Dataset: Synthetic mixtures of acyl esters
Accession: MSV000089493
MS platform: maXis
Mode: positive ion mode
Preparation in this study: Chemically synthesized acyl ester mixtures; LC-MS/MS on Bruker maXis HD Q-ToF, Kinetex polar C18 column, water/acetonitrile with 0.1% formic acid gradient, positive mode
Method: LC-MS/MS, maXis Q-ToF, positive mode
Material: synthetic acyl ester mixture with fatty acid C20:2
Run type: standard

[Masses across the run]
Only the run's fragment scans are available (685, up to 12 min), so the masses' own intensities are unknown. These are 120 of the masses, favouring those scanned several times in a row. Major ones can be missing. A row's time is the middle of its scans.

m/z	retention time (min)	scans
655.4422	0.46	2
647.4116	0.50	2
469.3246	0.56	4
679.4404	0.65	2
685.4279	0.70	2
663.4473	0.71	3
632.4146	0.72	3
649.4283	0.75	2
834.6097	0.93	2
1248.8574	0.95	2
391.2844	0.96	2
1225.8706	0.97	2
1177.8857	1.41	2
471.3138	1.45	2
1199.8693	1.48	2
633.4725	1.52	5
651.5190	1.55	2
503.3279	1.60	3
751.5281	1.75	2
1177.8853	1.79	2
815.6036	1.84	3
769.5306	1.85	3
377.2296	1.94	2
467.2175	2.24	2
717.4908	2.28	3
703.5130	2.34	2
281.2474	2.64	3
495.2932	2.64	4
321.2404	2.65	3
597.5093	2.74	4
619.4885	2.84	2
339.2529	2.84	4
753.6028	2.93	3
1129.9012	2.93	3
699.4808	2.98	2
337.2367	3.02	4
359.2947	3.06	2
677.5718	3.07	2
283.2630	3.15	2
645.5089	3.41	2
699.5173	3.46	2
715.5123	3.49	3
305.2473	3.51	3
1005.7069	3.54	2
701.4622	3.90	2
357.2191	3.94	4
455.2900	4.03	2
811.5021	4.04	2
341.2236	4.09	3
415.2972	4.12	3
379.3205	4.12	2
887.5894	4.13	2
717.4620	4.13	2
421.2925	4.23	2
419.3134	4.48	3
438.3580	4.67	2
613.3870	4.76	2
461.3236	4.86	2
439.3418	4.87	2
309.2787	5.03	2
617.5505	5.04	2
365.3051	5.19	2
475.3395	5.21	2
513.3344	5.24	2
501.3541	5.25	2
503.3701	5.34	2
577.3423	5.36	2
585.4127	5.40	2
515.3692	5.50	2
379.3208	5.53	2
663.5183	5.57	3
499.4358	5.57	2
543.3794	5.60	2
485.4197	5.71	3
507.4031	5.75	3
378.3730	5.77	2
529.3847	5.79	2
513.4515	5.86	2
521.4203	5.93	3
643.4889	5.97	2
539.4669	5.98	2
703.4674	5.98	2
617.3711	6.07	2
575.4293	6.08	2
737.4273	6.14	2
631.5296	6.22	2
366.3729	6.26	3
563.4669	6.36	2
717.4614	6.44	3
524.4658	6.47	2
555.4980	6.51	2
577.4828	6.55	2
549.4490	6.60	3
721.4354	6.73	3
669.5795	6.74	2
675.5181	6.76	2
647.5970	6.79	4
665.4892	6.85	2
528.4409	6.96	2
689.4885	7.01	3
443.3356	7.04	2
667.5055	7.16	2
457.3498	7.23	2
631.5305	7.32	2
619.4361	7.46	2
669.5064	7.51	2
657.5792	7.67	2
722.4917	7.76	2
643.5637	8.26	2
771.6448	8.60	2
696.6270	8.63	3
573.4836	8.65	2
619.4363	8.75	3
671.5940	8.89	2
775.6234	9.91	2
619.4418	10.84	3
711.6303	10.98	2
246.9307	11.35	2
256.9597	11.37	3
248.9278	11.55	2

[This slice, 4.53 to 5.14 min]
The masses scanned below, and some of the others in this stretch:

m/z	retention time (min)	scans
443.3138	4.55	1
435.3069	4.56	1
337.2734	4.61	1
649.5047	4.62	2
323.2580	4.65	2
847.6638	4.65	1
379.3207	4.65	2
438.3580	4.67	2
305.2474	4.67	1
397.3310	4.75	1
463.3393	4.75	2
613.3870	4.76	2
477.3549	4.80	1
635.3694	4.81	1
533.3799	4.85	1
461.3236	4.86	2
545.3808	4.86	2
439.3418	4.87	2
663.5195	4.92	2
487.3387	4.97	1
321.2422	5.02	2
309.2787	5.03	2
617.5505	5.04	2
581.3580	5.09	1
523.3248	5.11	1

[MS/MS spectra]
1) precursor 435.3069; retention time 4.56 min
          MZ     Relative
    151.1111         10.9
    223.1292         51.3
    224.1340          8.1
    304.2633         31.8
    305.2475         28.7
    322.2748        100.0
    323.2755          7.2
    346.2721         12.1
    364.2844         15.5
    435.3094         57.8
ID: Candidate ion formulas, none certain: C21H43N2O7+ 0.29. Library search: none.

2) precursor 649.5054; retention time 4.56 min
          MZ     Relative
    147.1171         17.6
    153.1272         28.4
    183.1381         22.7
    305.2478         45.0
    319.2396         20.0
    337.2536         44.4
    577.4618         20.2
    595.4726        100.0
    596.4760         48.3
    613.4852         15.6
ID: Likely formula C39H68O7 ([M+H]+, ion C39H69O7+). (p = 0.82).
Assigned peaks:
595.4726: C39H63O4+ loss of 3 H2O
577.4618: C39H61O3+
183.1381: C11H19O2+
153.1272: C10H17O+
147.1171: C11H15+
Chance of each structure for C39H68O7 [M+H]+:
CC(CCC(=O)OCCCCCCCCCCCCCCC(=O)O)C1CCC2C3C(O)CC4CC(O)CCC4(C)C3CC(O)C12C (in silico): 0.13
none of these: 0.87

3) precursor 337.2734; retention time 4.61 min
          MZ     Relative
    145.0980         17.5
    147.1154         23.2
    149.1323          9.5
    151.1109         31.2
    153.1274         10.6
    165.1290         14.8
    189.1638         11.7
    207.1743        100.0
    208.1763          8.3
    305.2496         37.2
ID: Composition C21H37O3+; not identified further. (p = 0.96).
Assigned peaks:
207.1743: C14H23O+
189.1638: C14H21+
153.1274: C10H17O+
151.1109: C10H15O+
Chance of each structure for C21H36O3 [M+H]+:
methyl 9-(3,4-dimethyl-5-pentylfuran-2-yl)nonanoate, CCCCCc1oc(CCCCCCCCC(=O)OC)c(C)c1C: 0.08
18-oxononadeca-9,11-dien-7-yl acetate, CCCCCCC(CC=CC=CCCCCCC(C)=O)OC(C)=O: 0.05
none of these: 0.87

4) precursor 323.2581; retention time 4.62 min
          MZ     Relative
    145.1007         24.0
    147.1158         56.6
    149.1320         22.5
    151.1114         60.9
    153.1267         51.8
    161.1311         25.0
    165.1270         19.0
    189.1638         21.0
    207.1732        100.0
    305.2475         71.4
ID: Composition C20H35O3+; not identified further. (p = 1.00).
Assigned peaks:
207.1732: C14H23O+
189.1638: C14H21+
165.1270: C11H17O+
153.1267: C10H17O+
151.1114: C10H15O+
147.1158: C11H15+
145.1007: C11H13+

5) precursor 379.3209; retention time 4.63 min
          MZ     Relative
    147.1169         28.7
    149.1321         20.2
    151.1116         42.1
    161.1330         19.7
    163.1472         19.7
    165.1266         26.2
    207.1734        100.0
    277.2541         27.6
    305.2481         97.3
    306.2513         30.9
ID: Likely formula C24H42O3 ([M+H]+, ion C24H43O3+). (p = 0.86).
Assigned peaks:
207.1734: C14H23O+
165.1266: C11H17O+
151.1116: C10H15O+
147.1169: C11H15+

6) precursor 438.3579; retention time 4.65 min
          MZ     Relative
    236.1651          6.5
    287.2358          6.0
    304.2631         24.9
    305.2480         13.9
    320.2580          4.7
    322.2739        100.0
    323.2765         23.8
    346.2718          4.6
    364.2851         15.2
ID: Composition C26H48NO4+; not identified further. (p = 0.93).
Assigned peaks:
364.2851: C22H38NO3+ loss of C4H10O
322.2739: C20H36NO2+
320.2580: C20H34NO2+
304.2631: C20H34NO+
236.1651: C14H22NO2+

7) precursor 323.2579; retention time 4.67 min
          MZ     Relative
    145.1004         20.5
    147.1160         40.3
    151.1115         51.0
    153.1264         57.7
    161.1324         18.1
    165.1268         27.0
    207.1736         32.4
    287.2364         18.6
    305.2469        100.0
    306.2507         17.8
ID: Composition C20H35O3+; not identified further. (p = 1.00).
Assigned peaks:
287.2364: C20H31O+ loss of 2 H2O
207.1736: C14H23O+
165.1268: C11H17O+
153.1264: C10H17O+
151.1115: C10H15O+
147.1160: C11H15+
145.1004: C11H13+

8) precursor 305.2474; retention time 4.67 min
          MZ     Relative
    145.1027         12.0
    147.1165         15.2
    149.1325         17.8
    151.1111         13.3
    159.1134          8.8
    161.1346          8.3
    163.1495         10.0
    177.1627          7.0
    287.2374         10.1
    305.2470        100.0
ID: Likely formula C20H32O2 ([M+H]+, ion C20H33O2+).

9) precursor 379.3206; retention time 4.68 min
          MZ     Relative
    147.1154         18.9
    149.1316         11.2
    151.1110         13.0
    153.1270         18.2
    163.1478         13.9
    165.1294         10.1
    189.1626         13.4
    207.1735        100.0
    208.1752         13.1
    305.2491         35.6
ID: Likely formula C24H42O3 ([M+H]+, ion C24H43O3+). (p = 0.86).
Assigned peaks:
207.1735: C14H23O+
189.1626: C14H21+
153.1270: C10H17O+
151.1110: C10H15O+

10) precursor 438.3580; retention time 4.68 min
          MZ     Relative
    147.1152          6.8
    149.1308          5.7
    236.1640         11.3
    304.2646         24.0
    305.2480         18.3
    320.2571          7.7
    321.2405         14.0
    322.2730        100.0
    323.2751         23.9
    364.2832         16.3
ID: Composition C26H48NO4+; not identified further. (p = 0.93).
Assigned peaks:
364.2832: C22H38NO3+ loss of C4H10O
322.2730: C20H36NO2+
321.2405: C20H33O3+
320.2571: C20H34NO2+
236.1640: C14H22NO2+

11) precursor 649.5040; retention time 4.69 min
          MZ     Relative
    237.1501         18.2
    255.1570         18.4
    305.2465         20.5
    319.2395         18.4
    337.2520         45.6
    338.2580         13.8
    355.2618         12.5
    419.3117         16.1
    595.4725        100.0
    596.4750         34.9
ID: Ion formula probably C39H69O7+. A better scan would help confirm this. (p = 0.84).
Assigned peaks:
595.4725: C39H63O4+ loss of 3 H2O
355.2618: C24H35O2+
337.2520: C24H33O+

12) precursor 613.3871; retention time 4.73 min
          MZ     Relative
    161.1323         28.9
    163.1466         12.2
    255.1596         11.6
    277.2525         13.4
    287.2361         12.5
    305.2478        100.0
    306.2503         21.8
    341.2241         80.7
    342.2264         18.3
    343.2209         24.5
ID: Candidate ion formulas, none certain: C32H57N2O7S+ 0.10. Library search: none.

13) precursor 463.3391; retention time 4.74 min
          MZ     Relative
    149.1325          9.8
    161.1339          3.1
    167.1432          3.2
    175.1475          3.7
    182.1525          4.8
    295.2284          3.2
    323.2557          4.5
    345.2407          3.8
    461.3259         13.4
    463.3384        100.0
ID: Fragments with one fitting formula: 167.1432 C11H19O+. No confident formula. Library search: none.

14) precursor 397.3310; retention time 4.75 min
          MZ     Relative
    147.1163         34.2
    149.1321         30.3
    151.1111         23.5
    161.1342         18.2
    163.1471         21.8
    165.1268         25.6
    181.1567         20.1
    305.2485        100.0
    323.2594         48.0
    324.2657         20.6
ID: Likely formula C24H44O4 ([M+H]+, ion C24H45O4+).

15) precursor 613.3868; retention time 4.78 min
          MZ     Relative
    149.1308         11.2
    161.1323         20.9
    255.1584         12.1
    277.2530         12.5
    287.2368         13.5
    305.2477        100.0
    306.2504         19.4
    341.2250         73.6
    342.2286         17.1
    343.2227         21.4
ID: No confident formula. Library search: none.

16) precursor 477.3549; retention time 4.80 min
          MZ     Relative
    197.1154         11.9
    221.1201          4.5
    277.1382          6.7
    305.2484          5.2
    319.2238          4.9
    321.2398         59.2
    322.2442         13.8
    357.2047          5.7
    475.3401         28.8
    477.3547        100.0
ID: Ion formula probably C27H50NaO5+. (p = 0.64).
Assigned peaks:
477.3547: C27H50NaO5+ precursor
321.2398: C18H34NaO3+
319.2238: C18H32NaO3+
197.1154: C9H18NaO3+

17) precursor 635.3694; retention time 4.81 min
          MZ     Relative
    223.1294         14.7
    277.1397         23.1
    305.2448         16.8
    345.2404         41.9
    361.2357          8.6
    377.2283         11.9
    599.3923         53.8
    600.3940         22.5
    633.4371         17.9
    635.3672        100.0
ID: Precursor loses HCl to 599.3923. No confident formula. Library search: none.

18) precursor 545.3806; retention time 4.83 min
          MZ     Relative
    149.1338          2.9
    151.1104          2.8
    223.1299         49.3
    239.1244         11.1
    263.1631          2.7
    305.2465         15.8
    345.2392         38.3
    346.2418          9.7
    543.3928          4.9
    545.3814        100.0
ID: Likely formula C31H54O6 ([M+Na]+, ion C31H54NaO6+). (p = 0.71).
Assigned peaks:
545.3814: C31H54NaO6+ precursor
345.2392: C20H34NaO3+
263.1631: C16H23O3+
239.1244: C11H20NaO4+
223.1299: C11H20NaO3+

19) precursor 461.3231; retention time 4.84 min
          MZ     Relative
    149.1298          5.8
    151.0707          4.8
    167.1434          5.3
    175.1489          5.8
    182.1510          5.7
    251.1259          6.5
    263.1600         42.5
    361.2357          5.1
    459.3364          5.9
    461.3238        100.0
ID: Composition C26H46NaO5+; not identified further. (p = 0.94). Likely class: Fatty Acyls. This ion alone may not settle the call.
Assigned peaks:
461.3238: C26H46NaO5+ precursor
361.2357: C20H34NaO4+
263.1600: C14H24NaO3+
251.1259: C12H20NaO4+
167.1434: C11H19O+

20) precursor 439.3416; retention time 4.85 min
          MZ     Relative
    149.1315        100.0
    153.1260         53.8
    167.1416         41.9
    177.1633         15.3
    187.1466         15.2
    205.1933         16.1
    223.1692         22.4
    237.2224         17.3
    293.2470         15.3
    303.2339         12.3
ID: Likely formula C26H46O5 ([M+H]+, ion C26H47O5+). (p = 0.71). Likely class: Fatty Acyls.
Assigned peaks:
293.2470: C19H33O2+
223.1692: C14H23O2+
177.1633: C13H21+

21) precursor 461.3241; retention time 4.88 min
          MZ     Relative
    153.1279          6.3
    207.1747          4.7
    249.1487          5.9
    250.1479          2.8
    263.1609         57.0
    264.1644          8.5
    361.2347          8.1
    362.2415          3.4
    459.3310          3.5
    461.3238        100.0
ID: Appears at about the same time as scan 20, and together they fit one molecule, C26H46O5, as [M+H]+ there and [M+Na]+ here. So this ion is probably C26H46NaO5+.
Assigned peaks:
461.3238: C26H46NaO5+ precursor
361.2347: C20H34NaO4+
263.1609: C14H24NaO3+
249.1487: C15H21O3+
207.1747: C14H23O+
153.1279: C10H17O+

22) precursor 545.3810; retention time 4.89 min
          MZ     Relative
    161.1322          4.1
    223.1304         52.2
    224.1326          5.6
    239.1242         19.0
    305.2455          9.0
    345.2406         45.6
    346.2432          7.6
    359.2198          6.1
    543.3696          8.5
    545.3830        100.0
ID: Likely formula C31H54O6 ([M+Na]+, ion C31H54NaO6+). (p = 0.70).
Assigned peaks:
545.3830: C31H54NaO6+ precursor
359.2198: C20H32NaO4+
239.1242: C11H20NaO4+
223.1304: C11H20NaO3+

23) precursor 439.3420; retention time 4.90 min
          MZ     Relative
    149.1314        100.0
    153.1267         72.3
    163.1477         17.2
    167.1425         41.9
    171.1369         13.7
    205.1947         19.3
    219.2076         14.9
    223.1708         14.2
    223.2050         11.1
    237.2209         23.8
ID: Likely formula C26H46O5 ([M+H]+, ion C26H47O5+). (p = 0.72). Likely class: Fatty Acyls.
Assigned peaks:
237.2209: C16H29O+
223.2050: C15H27O+
205.1947: C15H25+
171.1369: C10H19O2+
167.1425: C11H19O+
153.1267: C10H17O+

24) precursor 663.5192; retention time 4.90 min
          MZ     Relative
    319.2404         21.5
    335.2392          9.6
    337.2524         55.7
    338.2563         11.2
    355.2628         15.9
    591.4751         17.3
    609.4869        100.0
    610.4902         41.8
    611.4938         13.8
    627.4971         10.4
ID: Likely formula C40H70O7 ([M+H]+, ion C40H71O7+). (p = 0.94). Likely class: Steroids and steroid derivatives.
Assigned peaks:
627.4971: C40H67O5+ loss of 2 H2O
609.4869: C40H65O4+ loss of 3 H2O
591.4751: C40H63O3+
355.2628: C24H35O2+
337.2524: C24H33O+
319.2404: C24H31+
Chance of each structure for C40H70O7 [M+H]+:
CC(CCC(=O)O)C1CCC2C3C(O)CC4CC(O)CC(CCCCCCCCCCCCCCCC(=O)O)C4(C)C3CC(O)C12C: 0.11
CC(CCC(=O)OCCCCCCCCCCCCCCCC(=O)O)C1CCC2C3C(O)CC4CC(O)CCC4(C)C3CC(O)C12C (in silico): 0.09
none of these: 0.80

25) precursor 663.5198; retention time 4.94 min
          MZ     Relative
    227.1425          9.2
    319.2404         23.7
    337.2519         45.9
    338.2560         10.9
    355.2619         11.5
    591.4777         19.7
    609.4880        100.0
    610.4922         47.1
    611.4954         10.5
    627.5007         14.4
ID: Likely formula C40H70O7 ([M+H]+, ion C40H71O7+). (p = 0.94). Likely class: Steroids and steroid derivatives.
Assigned peaks:
609.4880: C40H65O4+ loss of 3 H2O
591.4777: C40H63O3+
355.2619: C24H35O2+
337.2519: C24H33O+
319.2404: C24H31+
227.1425: C16H19O+
Chance of each structure for C40H70O7 [M+H]+:
CC(CCC(=O)O)C1CCC2C3C(O)CC4CC(O)CC(CCCCCCCCCCCCCCCC(=O)O)C4(C)C3CC(O)C12C: 0.11
CC(CCC(=O)OCCCCCCCCCCCCCCCC(=O)O)C1CCC2C3C(O)CC4CC(O)CCC4(C)C3CC(O)C12C (in silico): 0.09
none of these: 0.80

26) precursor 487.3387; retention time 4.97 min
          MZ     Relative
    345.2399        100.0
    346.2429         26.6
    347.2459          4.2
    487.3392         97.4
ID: Ion formula probably C28H48NaO5+. This ion alone may not settle the call. (p = 0.76).
Assigned peaks:
487.3392: C28H48NaO5+ precursor
345.2399: C20H34NaO3+

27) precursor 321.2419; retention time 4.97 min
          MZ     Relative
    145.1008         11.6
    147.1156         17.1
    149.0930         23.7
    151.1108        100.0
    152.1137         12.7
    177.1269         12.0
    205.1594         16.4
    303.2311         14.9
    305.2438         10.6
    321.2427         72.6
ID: Likely formula C20H32O3 ([M+H]+, ion C20H33O3+). (p = 0.90). Likely class: Prenol lipids.
Assigned peaks:
321.2427: C20H33O3+ precursor
303.2311: C20H31O2+ loss of H2O
177.1269: C12H17O+
151.1108: C10H15O+
147.1156: C11H15+
145.1008: C11H13+

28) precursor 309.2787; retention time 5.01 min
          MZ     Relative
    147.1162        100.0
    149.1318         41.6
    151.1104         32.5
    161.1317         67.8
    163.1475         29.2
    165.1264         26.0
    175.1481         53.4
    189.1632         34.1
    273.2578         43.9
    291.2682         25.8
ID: Composition C20H37O2+; not identified further. (p = 1.00). Likely class: Fatty Acyls.
Assigned peaks:
291.2682: C20H35O+ loss of H2O
273.2578: C20H33+ loss of 2 H2O
165.1264: C11H17O+
147.1162: C11H15+

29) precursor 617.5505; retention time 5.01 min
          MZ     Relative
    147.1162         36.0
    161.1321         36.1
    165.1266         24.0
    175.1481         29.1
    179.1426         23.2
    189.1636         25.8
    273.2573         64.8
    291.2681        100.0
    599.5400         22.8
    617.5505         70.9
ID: Composition C40H73O4+; not identified further. (p = 1.00). Likely class: Fatty Acyls.
Assigned peaks:
617.5505: C40H73O4+ precursor
599.5400: C40H71O3+ loss of H2O
291.2681: C20H35O+
273.2573: C20H33+
189.1636: C14H21+
179.1426: C12H19O+
175.1481: C13H19+
165.1266: C11H17O+
147.1162: C11H15+

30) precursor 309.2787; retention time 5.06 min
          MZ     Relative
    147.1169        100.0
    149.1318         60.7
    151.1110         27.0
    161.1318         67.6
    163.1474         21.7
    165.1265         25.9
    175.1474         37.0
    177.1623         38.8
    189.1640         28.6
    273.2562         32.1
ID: Composition C20H37O2+; not identified further. (p = 1.00). Likely class: Fatty Acyls.
Assigned peaks:
273.2562: C20H33+ loss of 2 H2O
165.1265: C11H17O+
151.1110: C10H15O+
147.1169: C11H15+

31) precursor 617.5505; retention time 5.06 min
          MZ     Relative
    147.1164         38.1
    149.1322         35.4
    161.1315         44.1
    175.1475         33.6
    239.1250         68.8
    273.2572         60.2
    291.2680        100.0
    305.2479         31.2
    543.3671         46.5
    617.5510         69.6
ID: Composition C40H73O4+; not identified further. (p = 1.00). Likely class: Fatty Acyls.
Assigned peaks:
617.5510: C40H73O4+ precursor
291.2680: C20H35O+
273.2572: C20H33+
175.1475: C13H19+
147.1164: C11H15+

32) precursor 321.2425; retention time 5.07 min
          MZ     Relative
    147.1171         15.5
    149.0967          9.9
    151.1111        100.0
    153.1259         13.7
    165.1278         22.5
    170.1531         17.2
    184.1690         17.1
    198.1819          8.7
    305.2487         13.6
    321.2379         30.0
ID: Likely formula C20H32O3 ([M+H]+, ion C20H33O3+). (p = 0.86).
Assigned peaks:
165.1278: C11H17O+
151.1111: C10H15O+
149.0967: C10H13O+
147.1171: C11H15+

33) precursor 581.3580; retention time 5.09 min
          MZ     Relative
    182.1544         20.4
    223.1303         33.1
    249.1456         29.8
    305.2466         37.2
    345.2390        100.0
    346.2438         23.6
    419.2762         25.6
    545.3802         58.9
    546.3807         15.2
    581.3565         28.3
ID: Precursor loses HCl to 545.3802. No confident formula. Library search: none.

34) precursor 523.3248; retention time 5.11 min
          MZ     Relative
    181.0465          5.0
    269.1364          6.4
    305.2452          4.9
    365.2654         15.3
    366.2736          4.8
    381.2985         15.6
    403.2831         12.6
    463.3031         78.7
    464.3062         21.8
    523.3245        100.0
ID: Tentatively 2,3-diacetyloxypropyl 12-acetyloxyoctadecanoate, CCCCCCC(CCCCCCCCCCC(=O)OCC(COC(C)=O)OC(C)=O)OC(C)=O or a related isomer (C27H48O8, [M+Na]+). (p = 0.51).
Assigned peaks:
523.3245: C27H48NaO8+ precursor
463.3031: C25H44NaO6+ loss of C2H4O2
365.2654: C20H38NaO4+
269.1364: C12H22NaO5+
181.0465: C7H10NaO4+
Chance of each structure for C27H48O8 [M+Na]+:
2,3-diacetyloxypropyl 12-acetyloxyoctadecanoate, CCCCCCC(CCCCCCCCCCC(=O)OCC(COC(C)=O)OC(C)=O)OC(C)=O: 0.37
1,3-diacetyloxypropan-2-yl 12-acetyloxyoctadecanoate, CCCCCCC(CCCCCCCCCCC(=O)OC(COC(C)=O)COC(C)=O)OC(C)=O: 0.07
CCCCCCCC(CCCCCCCCCC(=O)OCC(COC(C)=O)OC(C)=O)OC(C)=O: 0.06
2,3-diacetyloxypropyl 3-acetyloxyoctadecanoate, CCCCCCCCCCCCCCCC(CC(=O)OCC(COC(C)=O)OC(C)=O)OC(C)=O: 0.03
none of these: 0.47

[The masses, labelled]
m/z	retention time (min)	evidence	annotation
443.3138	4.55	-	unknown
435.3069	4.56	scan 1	unknown
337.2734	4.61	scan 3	C21H37O3+
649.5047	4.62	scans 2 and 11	probably C39H68O7 [M+H]+
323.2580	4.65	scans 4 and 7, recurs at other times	C20H35O3+ (perhaps background, or a peak's tail)
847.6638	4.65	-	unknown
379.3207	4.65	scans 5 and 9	probably C24H42O3 [M+H]+
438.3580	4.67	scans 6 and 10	C26H48NO4+
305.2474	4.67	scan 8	probably C20H32O2 [M+H]+
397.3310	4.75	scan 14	probably C24H44O4 [M+H]+
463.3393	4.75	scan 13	unknown
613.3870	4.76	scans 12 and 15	unknown
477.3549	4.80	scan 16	tentatively C27H50NaO5+
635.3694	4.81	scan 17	unknown
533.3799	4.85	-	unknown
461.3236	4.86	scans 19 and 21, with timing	probably [M+Na]+ of the molecule that gives 439.3418 (C26H46O5)
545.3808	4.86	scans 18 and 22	probably C31H54O6 [M+Na]+
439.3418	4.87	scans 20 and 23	probably C26H46O5 [M+H]+
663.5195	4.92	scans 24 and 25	probably C40H70O7 [M+H]+
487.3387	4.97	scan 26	tentatively C28H48NaO5+
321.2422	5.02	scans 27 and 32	probably C20H32O3 [M+H]+
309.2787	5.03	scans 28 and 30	C20H37O2+
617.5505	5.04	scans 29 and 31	C40H73O4+
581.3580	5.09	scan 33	unknown
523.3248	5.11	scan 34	tentatively 2,3-diacetyloxypropyl 12-acetyloxyoctadecanoate or an isomer, C27H48O8 [M+Na]+

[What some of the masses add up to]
- At 4.87 min, 2 masses probably come from one molecule, C26H46O5: 439.3418 [M+H]+ and 461.3236 [M+Na]+.